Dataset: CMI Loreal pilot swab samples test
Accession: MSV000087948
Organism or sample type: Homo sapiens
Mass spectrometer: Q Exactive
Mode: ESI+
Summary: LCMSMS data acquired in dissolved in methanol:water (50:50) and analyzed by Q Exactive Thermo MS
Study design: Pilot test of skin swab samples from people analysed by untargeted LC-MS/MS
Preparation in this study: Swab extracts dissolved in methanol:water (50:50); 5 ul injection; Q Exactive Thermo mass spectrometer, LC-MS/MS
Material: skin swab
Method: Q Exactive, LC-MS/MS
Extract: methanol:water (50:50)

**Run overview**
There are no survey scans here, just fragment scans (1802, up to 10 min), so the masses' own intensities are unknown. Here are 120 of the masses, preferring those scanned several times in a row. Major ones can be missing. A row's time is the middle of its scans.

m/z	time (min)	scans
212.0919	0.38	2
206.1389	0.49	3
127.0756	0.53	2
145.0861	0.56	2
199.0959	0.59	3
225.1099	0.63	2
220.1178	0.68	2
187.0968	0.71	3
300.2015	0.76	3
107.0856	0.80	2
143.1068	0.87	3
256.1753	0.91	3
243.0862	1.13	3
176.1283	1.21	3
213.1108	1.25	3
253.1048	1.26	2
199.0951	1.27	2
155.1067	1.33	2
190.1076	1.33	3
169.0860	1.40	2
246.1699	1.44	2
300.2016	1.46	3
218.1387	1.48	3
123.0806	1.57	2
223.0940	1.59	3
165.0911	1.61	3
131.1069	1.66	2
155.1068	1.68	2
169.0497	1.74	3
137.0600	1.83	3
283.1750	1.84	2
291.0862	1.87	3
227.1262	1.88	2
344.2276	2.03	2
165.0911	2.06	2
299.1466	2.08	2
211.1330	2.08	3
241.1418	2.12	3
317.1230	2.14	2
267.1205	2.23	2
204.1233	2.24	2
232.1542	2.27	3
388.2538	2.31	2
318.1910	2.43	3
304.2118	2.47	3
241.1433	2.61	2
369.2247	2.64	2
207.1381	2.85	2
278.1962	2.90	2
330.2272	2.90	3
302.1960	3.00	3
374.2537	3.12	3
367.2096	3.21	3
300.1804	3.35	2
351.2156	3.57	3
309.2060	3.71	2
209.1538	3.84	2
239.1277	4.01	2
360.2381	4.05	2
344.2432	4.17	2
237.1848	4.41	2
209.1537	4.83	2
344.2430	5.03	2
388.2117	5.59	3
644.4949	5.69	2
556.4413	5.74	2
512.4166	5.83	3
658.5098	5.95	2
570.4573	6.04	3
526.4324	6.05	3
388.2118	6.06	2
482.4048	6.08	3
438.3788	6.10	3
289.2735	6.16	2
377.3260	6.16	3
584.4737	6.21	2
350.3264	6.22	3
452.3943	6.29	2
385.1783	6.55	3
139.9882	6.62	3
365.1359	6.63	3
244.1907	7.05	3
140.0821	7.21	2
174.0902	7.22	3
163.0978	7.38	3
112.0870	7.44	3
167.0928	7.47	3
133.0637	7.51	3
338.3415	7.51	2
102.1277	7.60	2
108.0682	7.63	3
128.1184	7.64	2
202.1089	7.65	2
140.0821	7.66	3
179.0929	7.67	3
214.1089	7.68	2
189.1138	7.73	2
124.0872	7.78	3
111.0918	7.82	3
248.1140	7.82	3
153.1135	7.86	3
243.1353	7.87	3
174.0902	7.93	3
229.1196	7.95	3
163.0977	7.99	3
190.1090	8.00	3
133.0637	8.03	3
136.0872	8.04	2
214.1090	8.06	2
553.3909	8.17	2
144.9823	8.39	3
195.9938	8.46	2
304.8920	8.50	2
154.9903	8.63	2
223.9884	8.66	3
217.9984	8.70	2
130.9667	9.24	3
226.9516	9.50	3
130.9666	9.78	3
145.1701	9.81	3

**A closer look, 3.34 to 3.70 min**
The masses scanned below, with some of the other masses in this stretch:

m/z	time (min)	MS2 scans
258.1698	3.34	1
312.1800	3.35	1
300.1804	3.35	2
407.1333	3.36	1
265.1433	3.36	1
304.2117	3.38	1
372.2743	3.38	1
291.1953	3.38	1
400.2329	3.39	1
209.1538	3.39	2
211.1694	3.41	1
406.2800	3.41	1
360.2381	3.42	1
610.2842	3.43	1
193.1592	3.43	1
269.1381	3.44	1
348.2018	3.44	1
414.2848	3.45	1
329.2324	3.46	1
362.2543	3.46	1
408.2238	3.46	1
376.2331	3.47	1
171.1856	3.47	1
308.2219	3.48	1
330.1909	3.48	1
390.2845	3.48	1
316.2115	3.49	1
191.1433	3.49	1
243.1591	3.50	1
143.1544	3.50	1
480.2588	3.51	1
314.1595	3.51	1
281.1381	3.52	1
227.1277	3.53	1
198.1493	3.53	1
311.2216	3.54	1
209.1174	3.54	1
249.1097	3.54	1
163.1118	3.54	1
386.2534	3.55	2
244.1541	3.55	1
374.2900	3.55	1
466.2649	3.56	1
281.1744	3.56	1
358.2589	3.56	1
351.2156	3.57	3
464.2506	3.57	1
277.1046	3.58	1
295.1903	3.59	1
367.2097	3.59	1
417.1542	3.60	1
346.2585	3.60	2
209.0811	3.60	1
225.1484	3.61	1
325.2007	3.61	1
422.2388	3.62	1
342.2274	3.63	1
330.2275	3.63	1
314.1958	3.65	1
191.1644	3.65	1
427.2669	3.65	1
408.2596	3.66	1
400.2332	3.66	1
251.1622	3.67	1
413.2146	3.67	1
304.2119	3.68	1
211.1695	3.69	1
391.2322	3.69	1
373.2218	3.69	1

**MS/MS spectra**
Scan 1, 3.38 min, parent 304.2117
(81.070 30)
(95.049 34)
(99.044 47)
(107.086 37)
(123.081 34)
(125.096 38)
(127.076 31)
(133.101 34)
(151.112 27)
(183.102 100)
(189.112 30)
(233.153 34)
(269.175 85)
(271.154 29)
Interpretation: C15H30NO5+; most likely C15H26O5 as [M+NH4]+. No structure assigned.
Peak assignments:
269.175 = C15H25O4+ (loss of H2O + NH3)
233.153 = C15H21O2+
189.112 = C9H17O4+ (loss of C6H13NO)
151.112 = C10H15O+
133.101 = C10H13+
127.076 = C7H11O2+ (loss of C8H19NO3)
125.096 = C8H13O+ (loss of C7H17NO4)
123.081 = C8H11O+
107.086 = C8H11+
99.044 = C5H7O2+
95.049 = C6H7O+
81.070 = C6H9+

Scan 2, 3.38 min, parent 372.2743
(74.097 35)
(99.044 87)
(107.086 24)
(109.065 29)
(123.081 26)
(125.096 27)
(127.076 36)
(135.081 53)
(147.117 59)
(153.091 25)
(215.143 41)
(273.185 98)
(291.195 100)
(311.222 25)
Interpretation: Tentative composition C20H38NO5+. A better scan would help confirm this.
Peak assignments:
311.222 = C18H31O4+ (loss of C2H7NO)
291.195 = C18H27O3+
273.185 = C18H25O2+
153.091 = C9H13O2+
147.117 = C11H15+
135.081 = C9H11O+
127.076 = C7H11O2+
125.096 = C8H13O+
123.081 = C8H11O+
109.065 = C7H9O+
107.086 = C8H11+
99.044 = C5H7O2+

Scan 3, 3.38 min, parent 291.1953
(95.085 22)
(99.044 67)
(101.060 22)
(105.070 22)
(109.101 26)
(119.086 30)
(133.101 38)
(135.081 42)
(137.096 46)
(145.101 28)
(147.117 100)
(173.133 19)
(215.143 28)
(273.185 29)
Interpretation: Composition C18H27O3+; not identified further.
Peak assignments:
273.185 = C18H25O2+ (loss of H2O)
215.143 = C15H19O+ (loss of C3H8O2)
173.133 = C13H17+ (loss of C5H10O3)
147.117 = C11H15+ (loss of C7H12O3)
145.101 = C11H13+ (loss of C7H14O3)
137.096 = C9H13O+ (loss of C9H14O2)
135.081 = C9H11O+ (loss of C9H16O2)
133.101 = C10H13+ (loss of C8H14O3)
119.086 = C9H11+ (loss of C9H16O3)
109.101 = C8H13+ (loss of C10H14O3)
105.070 = C8H9+ (loss of C10H18O3)
101.060 = C5H9O2+ (loss of C13H18O)
99.044 = C5H7O2+ (loss of C13H20O)
95.085 = C7H11+ (loss of C11H16O3)

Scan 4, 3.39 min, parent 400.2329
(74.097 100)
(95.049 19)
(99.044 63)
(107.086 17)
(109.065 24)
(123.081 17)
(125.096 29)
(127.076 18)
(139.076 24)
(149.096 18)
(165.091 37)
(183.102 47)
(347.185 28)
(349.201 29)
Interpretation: Tentative composition C20H34NO7+.
Peak assignments:
347.185 = C20H27O5+ (loss of 2 H2O + NH3)
183.102 = C10H15O3+
165.091 = C10H13O2+
149.096 = C10H13O+
139.076 = C8H11O2+
127.076 = C7H11O2+
125.096 = C8H13O+
123.081 = C8H11O+
109.065 = C7H9O+
107.086 = C8H11+
99.044 = C5H7O2+
95.049 = C6H7O+

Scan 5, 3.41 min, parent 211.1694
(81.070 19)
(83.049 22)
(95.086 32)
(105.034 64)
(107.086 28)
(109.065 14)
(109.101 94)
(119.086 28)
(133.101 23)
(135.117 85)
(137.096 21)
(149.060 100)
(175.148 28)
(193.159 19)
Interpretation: Composition C13H23O2+; not identified further.
Peak assignments:
193.159 = C13H21O+ (loss of H2O)
175.148 = C13H19+ (loss of 2 H2O)
137.096 = C9H13O+ (loss of C4H10O)
135.117 = C10H15+ (loss of C3H8O2)
133.101 = C10H13+
109.101 = C8H13+ (loss of C5H10O2)
109.065 = C7H9O+ (loss of C6H14O)
107.086 = C8H11+ (loss of C5H12O2)
95.086 = C7H11+ (loss of C6H12O2)
83.049 = C5H7O+ (loss of C8H16O)
81.070 = C6H9+ (loss of C7H14O2)

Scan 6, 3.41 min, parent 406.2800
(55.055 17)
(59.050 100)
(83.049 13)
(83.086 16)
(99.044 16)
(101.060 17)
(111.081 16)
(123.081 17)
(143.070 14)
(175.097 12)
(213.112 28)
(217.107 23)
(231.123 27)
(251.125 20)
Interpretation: C20H40NO7+; most likely C20H36O7 as [M+NH4]+. No structure assigned.
Peak assignments:
231.123 = C11H19O5+ (loss of C9H21NO2)
217.107 = C10H17O5+ (loss of C10H23NO2)
213.112 = C11H17O4+
175.097 = C8H15O4+
143.070 = C7H11O3+
123.081 = C8H11O+
111.081 = C7H11O+
101.060 = C5H9O2+
99.044 = C5H7O2+
83.086 = C6H11+
83.049 = C5H7O+
59.050 = C3H7O+
55.055 = C4H7+

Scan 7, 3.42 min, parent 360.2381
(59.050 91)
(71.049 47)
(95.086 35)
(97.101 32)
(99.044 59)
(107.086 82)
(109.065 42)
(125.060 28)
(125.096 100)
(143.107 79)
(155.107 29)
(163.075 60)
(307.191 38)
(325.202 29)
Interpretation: C18H34NO6+; most likely C18H30O6 as [M+NH4]+. No structure assigned.
Peak assignments:
325.202 = C18H29O5+ (loss of H2O + NH3)
307.191 = C18H27O4+ (loss of 2 H2O + NH3)
163.075 = C10H11O2+
155.107 = C9H15O2+
143.107 = C8H15O2+
125.096 = C8H13O+
125.060 = C7H9O2+
109.065 = C7H9O+
107.086 = C8H11+
99.044 = C5H7O2+
97.101 = C7H13+
95.086 = C7H11+
71.049 = C4H7O+
59.050 = C3H7O+

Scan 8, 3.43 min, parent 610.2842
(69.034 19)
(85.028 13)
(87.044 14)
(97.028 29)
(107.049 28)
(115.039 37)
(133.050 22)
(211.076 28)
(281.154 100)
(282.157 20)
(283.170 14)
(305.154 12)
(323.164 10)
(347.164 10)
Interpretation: Tentatively Aceroside III, OCC1(O)COC(OCC2OC(OC3CCCCc4ccc(O)c(c4)Oc4ccc(cc4)CC3)C(O)C(O)C2O)C1O or a related isomer (C30H40O12, [M+NH4]+).
Peak assignments:
323.164 = C21H23O3+
305.154 = C21H21O2+
283.170 = C19H23O2+
281.154 = C19H21O2+
211.076 = C14H11O2+
133.050 = C5H9O4+
115.039 = C5H7O3+
107.049 = C7H7O+
97.028 = C5H5O2+
87.044 = C4H7O2+
85.028 = C4H5O2+
69.034 = C4H5O+
Candidates for C30H40O12 [M+NH4]+, with the chance of each:
Aceroside III, OCC1(O)COC(OCC2OC(OC3CCCCc4ccc(O)c(c4)Oc4ccc(cc4)CC3)C(O)C(O)C2O)C1O: 0.34
OCC1(O)COC(OCC2OC(OC3CCCCc4ccc(O)c(c4)Oc4cccc(c4)CC3)C(O)C(O)C2O)C1O: 0.13
not listed: 0.53

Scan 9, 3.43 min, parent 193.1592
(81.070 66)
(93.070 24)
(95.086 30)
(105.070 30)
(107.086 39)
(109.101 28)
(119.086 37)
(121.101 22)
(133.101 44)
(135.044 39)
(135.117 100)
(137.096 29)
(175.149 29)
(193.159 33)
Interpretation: Composition C13H21O+; not identified further.
Peak assignments:
193.159 = precursor
175.149 = C13H19+ (loss of H2O)
137.096 = C9H13O+ (loss of C4H8)
135.117 = C10H15+ (loss of C3H6O)
133.101 = C10H13+ (loss of C3H8O)
121.101 = C9H13+ (loss of C4H8O)
119.086 = C9H11+ (loss of C4H10O)
109.101 = C8H13+ (loss of C5H8O)
107.086 = C8H11+ (loss of C5H10O)
105.070 = C8H9+ (loss of C5H12O)
95.086 = C7H11+ (loss of C6H10O)
93.070 = C7H9+ (loss of C6H12O)
81.070 = C6H9+ (loss of C7H12O)

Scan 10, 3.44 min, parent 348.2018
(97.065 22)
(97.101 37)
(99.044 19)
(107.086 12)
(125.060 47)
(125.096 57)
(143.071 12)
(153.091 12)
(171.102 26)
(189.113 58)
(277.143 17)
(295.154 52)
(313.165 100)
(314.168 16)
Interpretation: Tentative composition C16H30NO7+.
Peak assignments:
313.165 = C16H25O6+ (loss of H2O + NH3)
295.154 = C16H23O5+ (loss of 2 H2O + NH3)
277.143 = C16H21O4+
189.113 = C9H17O4+ (loss of C7H13NO3)
171.102 = C9H15O3+ (loss of C7H15NO4)
153.091 = C9H13O2+ (loss of C7H17NO5)
143.071 = C7H11O3+
125.096 = C8H13O+
125.060 = C7H9O2+
107.086 = C8H11+
99.044 = C5H7O2+
97.101 = C7H13+
97.065 = C6H9O+

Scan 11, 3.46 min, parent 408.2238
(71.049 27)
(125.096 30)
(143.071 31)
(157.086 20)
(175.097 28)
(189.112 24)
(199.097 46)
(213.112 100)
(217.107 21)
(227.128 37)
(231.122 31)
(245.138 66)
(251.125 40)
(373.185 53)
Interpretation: Tentative composition C18H34NO9+.
Peak assignments:
373.185 = C18H29O8+ (loss of H2O + NH3)
245.138 = C12H21O5+ (loss of C6H13NO4)
231.122 = C11H19O5+ (loss of C7H15NO4)
227.128 = C12H19O4+ (loss of C6H15NO5)
217.107 = C10H17O5+ (loss of C8H17NO4)
213.112 = C11H17O4+ (loss of C7H17NO5)
199.097 = C10H15O4+
189.112 = C9H17O4+
175.097 = C8H15O4+
157.086 = C8H13O3+
143.071 = C7H11O3+
125.096 = C8H13O+
71.049 = C4H7O+

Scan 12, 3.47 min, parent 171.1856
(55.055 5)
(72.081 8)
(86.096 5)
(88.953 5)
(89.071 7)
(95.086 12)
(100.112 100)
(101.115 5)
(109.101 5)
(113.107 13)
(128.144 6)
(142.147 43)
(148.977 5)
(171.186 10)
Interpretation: C10H23N2+; most likely C10H22N2 as [M+H]+. No structure assigned.
Peak assignments:
171.186 = precursor
128.144 = C8H18N+ (loss of C2H5N)
113.107 = C6H13N2+ (loss of C4H10)
100.112 = C6H14N+ (loss of C4H9N)
86.096 = C5H12N+ (loss of C5H11N)
72.081 = C4H10N+ (loss of C6H13N)
55.055 = C4H7+ (loss of C6H16N2)
Candidates for C10H22N2 [M+H]+, with the chance of each:
N,N,N',N'-tetraethylethene-1,2-diamine, CCN(C=CN(CC)CC)CC: 0.14
not listed: 0.86

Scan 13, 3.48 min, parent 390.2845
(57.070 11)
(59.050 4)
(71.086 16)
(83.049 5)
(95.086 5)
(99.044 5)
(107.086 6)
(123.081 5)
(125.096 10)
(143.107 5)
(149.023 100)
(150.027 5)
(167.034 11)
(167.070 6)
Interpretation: Tentative composition C20H40NO6+. Another ion of the same compound would help confirm this.
Peak assignments:
167.070 = C9H11O3+
167.034 = C8H7O4+
149.023 = C8H5O3+
143.107 = C8H15O2+
125.096 = C8H13O+
123.081 = C8H11O+
107.086 = C8H11+
99.044 = C5H7O2+
95.086 = C7H11+
83.049 = C5H7O+
71.086 = C5H11+
59.050 = C3H7O+
57.070 = C4H9+

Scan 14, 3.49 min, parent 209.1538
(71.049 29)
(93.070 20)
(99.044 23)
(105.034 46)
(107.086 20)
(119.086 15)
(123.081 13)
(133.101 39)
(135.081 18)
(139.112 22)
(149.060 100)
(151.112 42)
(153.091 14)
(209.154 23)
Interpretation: C13H21O2+; most likely C13H20O2 as [M+H]+. No structure assigned.
Peak assignments:
209.154 = precursor
153.091 = C9H13O2+ (loss of C4H8)
151.112 = C10H15O+ (loss of C3H6O)
139.112 = C9H15O+ (loss of C4H6O)
135.081 = C9H11O+ (loss of C4H10O)
133.101 = C10H13+ (loss of C3H8O2)
123.081 = C8H11O+ (loss of C5H10O)
119.086 = C9H11+ (loss of C4H10O2)
107.086 = C8H11+ (loss of C5H10O2)
105.034 = C7H5O+
99.044 = C5H7O2+ (loss of C8H14)
93.070 = C7H9+ (loss of C6H12O2)
71.049 = C4H7O+ (loss of C9H14O)
Candidates for C13H20O2 [M+H]+, with the chance of each:
CC(=O)C=CC12OC1(C)CCCC2(C)C: 0.11
CC1=CC(=O)CC(C)(C)C1C=CC(C)O: 0.06
not listed: 0.83

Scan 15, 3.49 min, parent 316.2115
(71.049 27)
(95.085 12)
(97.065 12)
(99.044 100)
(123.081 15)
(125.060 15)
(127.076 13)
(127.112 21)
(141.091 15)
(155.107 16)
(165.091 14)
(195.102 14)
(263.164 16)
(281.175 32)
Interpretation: C16H30NO5+; most likely C16H26O5 as [M+NH4]+. No structure assigned.
Peak assignments:
281.175 = C16H25O4+ (loss of H2O + NH3)
263.164 = C16H23O3+ (loss of 2 H2O + NH3)
165.091 = C10H13O2+
155.107 = C9H15O2+ (loss of C7H15NO3)
141.091 = C8H13O2+ (loss of C8H17NO3)
127.112 = C8H15O+ (loss of C8H15NO4)
127.076 = C7H11O2+ (loss of C9H19NO3)
125.060 = C7H9O2+ (loss of C9H21NO3)
123.081 = C8H11O+ (loss of C8H19NO4)
99.044 = C5H7O2+
97.065 = C6H9O+
95.085 = C7H11+
71.049 = C4H7O+

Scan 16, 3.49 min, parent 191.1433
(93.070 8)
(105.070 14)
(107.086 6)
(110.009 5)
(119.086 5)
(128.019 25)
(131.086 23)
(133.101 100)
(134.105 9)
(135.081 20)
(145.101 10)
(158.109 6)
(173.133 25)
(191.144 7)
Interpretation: Composition C13H19O+; not identified further.
Peak assignments:
191.144 = precursor
173.133 = C13H17+ (loss of H2O)
145.101 = C11H13+ (loss of C2H6O)
135.081 = C9H11O+ (loss of C4H8)
133.101 = C10H13+ (loss of C3H6O)
131.086 = C10H11+ (loss of C3H8O)
119.086 = C9H11+ (loss of C4H8O)
107.086 = C8H11+ (loss of C5H8O)
105.070 = C8H9+ (loss of C5H10O)
93.070 = C7H9+ (loss of C6H10O)

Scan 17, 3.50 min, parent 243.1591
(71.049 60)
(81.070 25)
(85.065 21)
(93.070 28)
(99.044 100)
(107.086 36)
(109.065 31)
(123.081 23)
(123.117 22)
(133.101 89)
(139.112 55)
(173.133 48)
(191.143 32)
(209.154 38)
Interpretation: C13H23O4+; most likely C13H22O4 as [M+H]+. No structure assigned.
Peak assignments:
139.112 = C9H15O+ (loss of C4H8O3)
133.101 = C10H13+
123.117 = C9H15+ (loss of C4H8O4)
123.081 = C8H11O+ (loss of C5H12O3)
109.065 = C7H9O+ (loss of C6H14O3)
107.086 = C8H11+ (loss of C5H12O4)
99.044 = C5H7O2+ (loss of C8H16O2)
93.070 = C7H9+ (loss of C6H14O4)
85.065 = C5H9O+ (loss of C8H14O3)
81.070 = C6H9+ (loss of C7H14O4)
71.049 = C4H7O+ (loss of C9H16O3)

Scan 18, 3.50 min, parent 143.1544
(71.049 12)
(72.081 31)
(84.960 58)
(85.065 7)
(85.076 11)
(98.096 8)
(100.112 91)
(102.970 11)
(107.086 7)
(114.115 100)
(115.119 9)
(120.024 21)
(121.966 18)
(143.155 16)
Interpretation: C8H19N2+; most likely C8H18N2 as [M+H]+. No structure assigned.
Peak assignments:
143.155 = precursor
100.112 = C6H14N+ (loss of C2H5N)
98.096 = C6H12N+ (loss of C2H7N)
85.076 = C4H9N2+ (loss of C4H10)
72.081 = C4H10N+ (loss of C4H9N)

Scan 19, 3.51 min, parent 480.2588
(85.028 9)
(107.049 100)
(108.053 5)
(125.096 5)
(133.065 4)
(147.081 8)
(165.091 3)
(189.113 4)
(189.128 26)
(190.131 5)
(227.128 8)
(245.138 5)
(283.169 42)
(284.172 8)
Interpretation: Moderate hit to 2-[1,7-bis(4-hydroxyphenyl)heptan-3-yloxy]-6-(hydroxymethyl)oxane-3,4,5-triol, c1(O)ccc(CCC(CCCCc2ccc(O)cc2)OC2OC(CO)C(O)C(O)C2O)cc1; C25H34O8 as [M+NH4]+. The formula is firmer than the structure. (Phenylpropanoids and polyketides > Diarylheptanoids).
Peak assignments:
283.169 = C19H23O2+ (loss of C6H15NO6)
189.128 = C13H17O+
147.081 = C10H11O+
133.065 = C9H9O+
107.049 = C7H7O+
85.028 = C4H5O2+

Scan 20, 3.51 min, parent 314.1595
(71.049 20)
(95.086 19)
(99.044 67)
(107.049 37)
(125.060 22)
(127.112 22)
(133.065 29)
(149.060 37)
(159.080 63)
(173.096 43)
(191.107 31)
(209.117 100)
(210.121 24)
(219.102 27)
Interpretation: C15H24NO6+; most likely C15H20O6 as [M+NH4]+. No structure assigned.
Peak assignments:
219.102 = C13H15O3+
209.117 = C12H17O3+ (loss of C3H7NO3)
191.107 = C12H15O2+ (loss of C3H9NO4)
173.096 = C12H13O+
159.080 = C11H11O+
149.060 = C9H9O2+ (loss of C6H15NO4)
133.065 = C9H9O+ (loss of C6H15NO5)
127.112 = C8H15O+ (loss of C7H9NO5)
125.060 = C7H9O2+ (loss of C8H15NO4)
107.049 = C7H7O+
99.044 = C5H7O2+
95.086 = C7H11+
71.049 = C4H7O+

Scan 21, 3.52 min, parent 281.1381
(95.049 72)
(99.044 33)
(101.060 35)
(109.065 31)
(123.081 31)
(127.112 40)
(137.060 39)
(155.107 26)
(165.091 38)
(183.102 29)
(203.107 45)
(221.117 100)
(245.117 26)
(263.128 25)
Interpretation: C15H21O5+; most likely C15H20O5 as [M+H]+. No structure assigned.
Peak assignments:
263.128 = C15H19O4+ (loss of H2O)
245.117 = C15H17O3+ (loss of 2 H2O)
221.117 = C13H17O3+ (loss of C2H4O2)
203.107 = C13H15O2+ (loss of C2H6O3)
183.102 = C10H15O3+ (loss of C5H6O2)
165.091 = C10H13O2+ (loss of C5H8O3)
155.107 = C9H15O2+ (loss of C6H6O3)
137.060 = C8H9O2+ (loss of C7H12O3)
127.112 = C8H15O+ (loss of C7H6O4)
123.081 = C8H11O+ (loss of C7H10O4)
109.065 = C7H9O+ (loss of C8H12O4)
101.060 = C5H9O2+ (loss of C10H12O3)
99.044 = C5H7O2+ (loss of C10H14O3)
95.049 = C6H7O+ (loss of C9H14O4)
Candidates for C15H20O5 [M+H]+, with the chance of each:
Phaseic acid, CC(C=CC1(O)C2(C)COC1(C)CC(=O)C2)=CC(=O)O: 0.31
not listed: 0.69

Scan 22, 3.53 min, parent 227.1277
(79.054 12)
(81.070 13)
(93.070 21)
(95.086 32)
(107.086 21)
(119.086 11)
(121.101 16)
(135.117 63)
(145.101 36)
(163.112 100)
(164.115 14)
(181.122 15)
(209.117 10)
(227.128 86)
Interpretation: Composition C12H19O4+; not identified further.
Peak assignments:
227.128 = precursor
209.117 = C12H17O3+ (loss of H2O)
181.122 = C11H17O2+ (loss of CH2O2)
163.112 = C11H15O+ (loss of CH2O2 + H2O)
145.101 = C11H13+
135.117 = C10H15+ (loss of C2H4O4)
121.101 = C9H13+ (loss of C3H6O4)
119.086 = C9H11+ (loss of C3H8O4)
107.086 = C8H11+ (loss of C4H8O4)
95.086 = C7H11+ (loss of C5H8O4)
93.070 = C7H9+ (loss of C5H10O4)
81.070 = C6H9+ (loss of C6H10O4)
79.054 = C6H7+ (loss of C6H12O4)

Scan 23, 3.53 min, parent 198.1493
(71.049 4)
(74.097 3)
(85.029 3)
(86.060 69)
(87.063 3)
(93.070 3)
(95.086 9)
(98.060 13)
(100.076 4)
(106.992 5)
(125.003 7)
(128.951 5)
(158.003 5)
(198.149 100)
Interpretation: Composition C11H20NO2+; not identified further.
Peak assignments:
198.149 = precursor
100.076 = C5H10NO+ (loss of C6H10O)
98.060 = C5H8NO+ (loss of C6H12O)
95.086 = C7H11+ (loss of C4H9NO2)
93.070 = C7H9+ (loss of C4H11NO2)
86.060 = C4H8NO+ (loss of C7H12O)
85.029 = C4H5O2+ (loss of C7H15N)
74.097 = C4H12N+ (loss of C7H8O2)
71.049 = C4H7O+ (loss of C7H13NO)

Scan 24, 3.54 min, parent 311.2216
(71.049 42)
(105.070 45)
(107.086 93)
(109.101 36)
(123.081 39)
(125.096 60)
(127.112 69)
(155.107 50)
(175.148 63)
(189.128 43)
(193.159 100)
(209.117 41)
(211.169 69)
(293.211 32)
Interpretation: Composition C18H31O4+; not identified further.
Peak assignments:
293.211 = C18H29O3+ (loss of H2O)
211.169 = C13H23O2+ (loss of C5H8O2)
209.117 = C12H17O3+ (loss of C6H14O)
193.159 = C13H21O+ (loss of C5H10O3)
175.148 = C13H19+ (loss of C5H12O4)
155.107 = C9H15O2+ (loss of C9H16O2)
127.112 = C8H15O+ (loss of C10H16O3)
125.096 = C8H13O+ (loss of C10H18O3)
123.081 = C8H11O+ (loss of C10H20O3)
109.101 = C8H13+
107.086 = C8H11+
105.070 = C8H9+
71.049 = C4H7O+

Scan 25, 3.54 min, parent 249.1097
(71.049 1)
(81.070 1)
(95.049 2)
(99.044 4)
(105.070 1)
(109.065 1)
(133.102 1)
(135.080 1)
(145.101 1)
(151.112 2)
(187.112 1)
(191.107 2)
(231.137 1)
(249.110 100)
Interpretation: C12H18NaO4+; most likely C12H18O4 as [M+Na]+. No structure assigned. Another ion of the same compound would help confirm this.
Peak assignments:
249.110 = precursor
191.107 = C12H15O2+
151.112 = C10H15O+ (loss of C2H3NaO3)
145.101 = C11H13+
135.080 = C9H11O+ (loss of C3H7NaO3)
133.102 = C10H13+ (loss of C2H5NaO4)
109.065 = C7H9O+ (loss of C5H9NaO3)
105.070 = C8H9+ (loss of C4H9NaO4)
99.044 = C5H7O2+ (loss of C7H11NaO2)
95.049 = C6H7O+ (loss of C6H11NaO3)
81.070 = C6H9+ (loss of C6H9NaO4)
71.049 = C4H7O+ (loss of C8H11NaO3)

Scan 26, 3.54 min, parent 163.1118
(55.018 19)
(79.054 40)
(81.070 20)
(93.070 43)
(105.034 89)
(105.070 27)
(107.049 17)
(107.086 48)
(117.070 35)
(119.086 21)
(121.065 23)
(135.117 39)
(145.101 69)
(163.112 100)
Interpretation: Composition C11H15O+; not identified further.
Peak assignments:
163.112 = precursor
145.101 = C11H13+ (loss of H2O)
135.117 = C10H15+ (loss of CO)
121.065 = C8H9O+ (loss of C3H6)
119.086 = C9H11+ (loss of C2H4O)
117.070 = C9H9+ (loss of C2H6O)
107.086 = C8H11+ (loss of C3H4O)
107.049 = C7H7O+ (loss of C4H8)
105.070 = C8H9+ (loss of C3H6O)
105.034 = C7H5O+ (loss of C4H10)
93.070 = C7H9+ (loss of C4H6O)
81.070 = C6H9+ (loss of C5H6O)
79.054 = C6H7+ (loss of C5H8O)
55.018 = C3H3O+ (loss of C8H12)

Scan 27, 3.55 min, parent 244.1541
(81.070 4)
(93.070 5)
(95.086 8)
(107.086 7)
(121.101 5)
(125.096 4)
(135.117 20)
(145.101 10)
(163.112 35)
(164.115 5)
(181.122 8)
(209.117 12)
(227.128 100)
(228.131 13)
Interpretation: Elutes with scan 25, and together they fit one molecule, C12H18O4, as [M+Na]+ there and [M+NH4]+ here. The ion is then C12H22NO4+.
Peak assignments:
227.128 = C12H19O4+ (loss of NH3)
209.117 = C12H17O3+ (loss of H2O + NH3)
181.122 = C11H17O2+ (loss of CH5NO2)
163.112 = C11H15O+
145.101 = C11H13+
135.117 = C10H15+ (loss of C2H7NO4)
121.101 = C9H13+ (loss of C3H9NO4)
107.086 = C8H11+ (loss of C4H11NO4)
95.086 = C7H11+ (loss of C5H11NO4)
93.070 = C7H9+ (loss of C5H13NO4)

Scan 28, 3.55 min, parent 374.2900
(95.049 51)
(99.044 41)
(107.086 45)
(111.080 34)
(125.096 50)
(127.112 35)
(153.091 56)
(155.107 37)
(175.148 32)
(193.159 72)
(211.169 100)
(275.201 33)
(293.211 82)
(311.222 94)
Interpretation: Tentative composition C20H40NO5+. This spectrum alone may not be enough to confirm it.
Peak assignments:
311.222 = C18H31O4+
293.211 = C18H29O3+
275.201 = C18H27O2+
211.169 = C13H23O2+ (loss of C7H17NO3)
193.159 = C13H21O+
175.148 = C13H19+
155.107 = C9H15O2+
153.091 = C9H13O2+
127.112 = C8H15O+
125.096 = C8H13O+
111.080 = C7H11O+
107.086 = C8H11+
99.044 = C5H7O2+
95.049 = C6H7O+

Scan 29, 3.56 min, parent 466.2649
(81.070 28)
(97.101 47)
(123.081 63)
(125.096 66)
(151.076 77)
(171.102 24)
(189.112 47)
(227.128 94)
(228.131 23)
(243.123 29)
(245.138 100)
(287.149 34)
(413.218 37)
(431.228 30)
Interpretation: Tentative composition C21H40NO10+.
Peak assignments:
431.228 = C21H35O9+ (loss of H2O + NH3)
413.218 = C21H33O8+ (loss of 2 H2O + NH3)
287.149 = C14H23O6+ (loss of C7H17NO4)
245.138 = C12H21O5+
243.123 = C12H19O5+
227.128 = C12H19O4+
189.112 = C9H17O4+
171.102 = C9H15O3+
151.076 = C9H11O2+
125.096 = C8H13O+
123.081 = C8H11O+
97.101 = C7H13+
81.070 = C6H9+

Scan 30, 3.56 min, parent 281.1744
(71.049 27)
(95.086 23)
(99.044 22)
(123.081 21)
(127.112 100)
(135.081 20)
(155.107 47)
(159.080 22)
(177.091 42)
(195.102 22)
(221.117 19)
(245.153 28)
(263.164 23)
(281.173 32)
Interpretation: Appears at about the same time as scan 15, and the two masses fit one molecule, C16H26O5, as [M+NH4]+ there and [M+H-H2O]+ here. That would make the ion C16H25O4+.
Peak assignments:
281.173 = precursor
263.164 = C16H23O3+ (loss of H2O)
245.153 = C16H21O2+ (loss of 2 H2O)
221.117 = C13H17O3+ (loss of C3H8O)
195.102 = C11H15O3+ (loss of C5H10O)
177.091 = C11H13O2+ (loss of C5H12O2)
155.107 = C9H15O2+ (loss of C7H10O2)
135.081 = C9H11O+ (loss of C7H14O3)
127.112 = C8H15O+ (loss of C8H10O3)
123.081 = C8H11O+ (loss of C8H14O3)
99.044 = C5H7O2+ (loss of C11H18O2)
95.086 = C7H11+ (loss of C9H14O4)
71.049 = C4H7O+

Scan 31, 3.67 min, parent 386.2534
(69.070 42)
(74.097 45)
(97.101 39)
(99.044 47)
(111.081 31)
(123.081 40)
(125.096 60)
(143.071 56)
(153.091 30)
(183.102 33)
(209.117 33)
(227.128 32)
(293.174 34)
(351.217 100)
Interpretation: Composition C20H36NO6+; not identified further.
Peak assignments:
351.217 = C20H31O5+ (loss of H2O + NH3)
293.174 = C17H25O4+
227.128 = C12H19O4+ (loss of C8H17NO2)
209.117 = C12H17O3+ (loss of C8H19NO3)
183.102 = C10H15O3+
153.091 = C9H13O2+
143.071 = C7H11O3+
125.096 = C8H13O+
123.081 = C8H11O+
111.081 = C7H11O+
99.044 = C5H7O2+
97.101 = C7H13+
69.070 = C5H9+

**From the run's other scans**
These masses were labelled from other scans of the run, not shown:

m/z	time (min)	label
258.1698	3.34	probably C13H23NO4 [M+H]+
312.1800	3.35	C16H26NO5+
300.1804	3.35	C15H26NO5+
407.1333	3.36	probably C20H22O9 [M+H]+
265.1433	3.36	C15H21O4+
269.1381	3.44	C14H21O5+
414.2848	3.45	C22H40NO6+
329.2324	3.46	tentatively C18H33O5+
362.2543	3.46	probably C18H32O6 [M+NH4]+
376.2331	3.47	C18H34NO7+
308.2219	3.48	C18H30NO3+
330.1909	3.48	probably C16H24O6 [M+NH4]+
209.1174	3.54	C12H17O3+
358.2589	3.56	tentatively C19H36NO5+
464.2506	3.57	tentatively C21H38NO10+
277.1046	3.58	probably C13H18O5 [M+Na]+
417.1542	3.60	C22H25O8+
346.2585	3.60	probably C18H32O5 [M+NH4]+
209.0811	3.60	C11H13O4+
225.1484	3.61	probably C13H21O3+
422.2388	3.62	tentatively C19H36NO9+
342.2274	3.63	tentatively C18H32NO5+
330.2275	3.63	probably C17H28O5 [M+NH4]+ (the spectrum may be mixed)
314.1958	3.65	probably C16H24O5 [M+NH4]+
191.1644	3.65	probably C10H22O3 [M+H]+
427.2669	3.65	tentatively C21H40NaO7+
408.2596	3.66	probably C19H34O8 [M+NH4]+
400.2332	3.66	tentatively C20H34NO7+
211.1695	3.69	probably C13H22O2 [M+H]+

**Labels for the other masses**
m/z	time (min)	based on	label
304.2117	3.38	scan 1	probably C15H26O5 [M+NH4]+
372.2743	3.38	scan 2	tentatively C20H38NO5+
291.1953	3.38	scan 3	C18H27O3+
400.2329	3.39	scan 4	tentatively C20H34NO7+
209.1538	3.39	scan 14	probably C13H20O2 [M+H]+
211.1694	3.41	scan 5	C13H23O2+
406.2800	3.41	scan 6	probably C20H36O7 [M+NH4]+
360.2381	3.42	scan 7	probably C18H30O6 [M+NH4]+
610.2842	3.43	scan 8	tentatively Aceroside III or an isomer, C30H40O12 [M+NH4]+
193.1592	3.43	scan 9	C13H21O+
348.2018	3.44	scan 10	tentatively C16H30NO7+
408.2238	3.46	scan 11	tentatively C18H34NO9+
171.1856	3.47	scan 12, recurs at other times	probably C10H22N2 [M+H]+ (perhaps background, or a peak's tail)
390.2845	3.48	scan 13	tentatively C20H40NO6+
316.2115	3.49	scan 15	probably C16H26O5 [M+NH4]+
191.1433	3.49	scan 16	C13H19O+
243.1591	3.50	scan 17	probably C13H22O4 [M+H]+
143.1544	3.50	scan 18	probably C8H18N2 [M+H]+
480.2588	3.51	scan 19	tentatively 2-[1,7-bis(4-hydroxyphenyl)heptan-3-yloxy]-6-(hydroxymethyl)oxane-3,4,5-triol or an isomer, C25H34O8 [M+NH4]+
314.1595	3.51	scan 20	probably C15H20O6 [M+NH4]+
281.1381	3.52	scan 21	probably C15H20O5 [M+H]+
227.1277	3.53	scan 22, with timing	probably [M+H]+ of the molecule that gives 249.1097 (C12H18O4)
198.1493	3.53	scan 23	C11H20NO2+
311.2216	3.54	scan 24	C18H31O4+
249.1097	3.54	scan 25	probably C12H18O4 [M+Na]+
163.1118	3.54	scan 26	C11H15O+
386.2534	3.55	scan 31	C20H36NO6+
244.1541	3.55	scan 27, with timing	probably [M+NH4]+ of the molecule that gives 249.1097 (C12H18O4)
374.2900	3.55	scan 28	tentatively C20H40NO5+
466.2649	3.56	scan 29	tentatively C21H40NO10+
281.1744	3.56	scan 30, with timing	probably [M+H-H2O]+ of the molecule that gives 316.2115 (C16H26O5)
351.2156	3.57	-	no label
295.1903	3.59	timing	probably [M+H-H2O]+ of the molecule that gives 330.2275 (C17H28O5)
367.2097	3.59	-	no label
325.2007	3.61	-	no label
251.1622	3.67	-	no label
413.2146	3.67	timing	probably [M+Na]+ of the molecule that gives 408.2596 (C19H34O8)
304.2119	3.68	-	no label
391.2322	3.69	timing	probably [M+H]+ of the molecule that gives 408.2596 (C19H34O8)
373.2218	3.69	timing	probably [M+H-H2O]+ of the molecule that gives 408.2596 (C19H34O8)

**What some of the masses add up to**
- At 3.49 min, 2 masses probably come from one molecule, C16H26O5: 316.2115 [M+NH4]+ and 281.1744 [M+H-H2O]+.
- At 3.54 min, 3 masses probably come from one molecule, C12H18O4: 249.1097 [M+Na]+, 227.1277 [M+H]+ and 244.1541 [M+NH4]+.
- At 3.63 min, 2 masses probably come from one molecule, C17H28O5: 330.2275 [M+NH4]+ and 295.1903 [M+H-H2O]+.
- At 3.66 min, 4 masses probably come from one molecule, C19H34O8: 408.2596 [M+NH4]+, 391.2322 [M+H]+, 413.2146 [M+Na]+ and 373.2218 [M+H-H2O]+.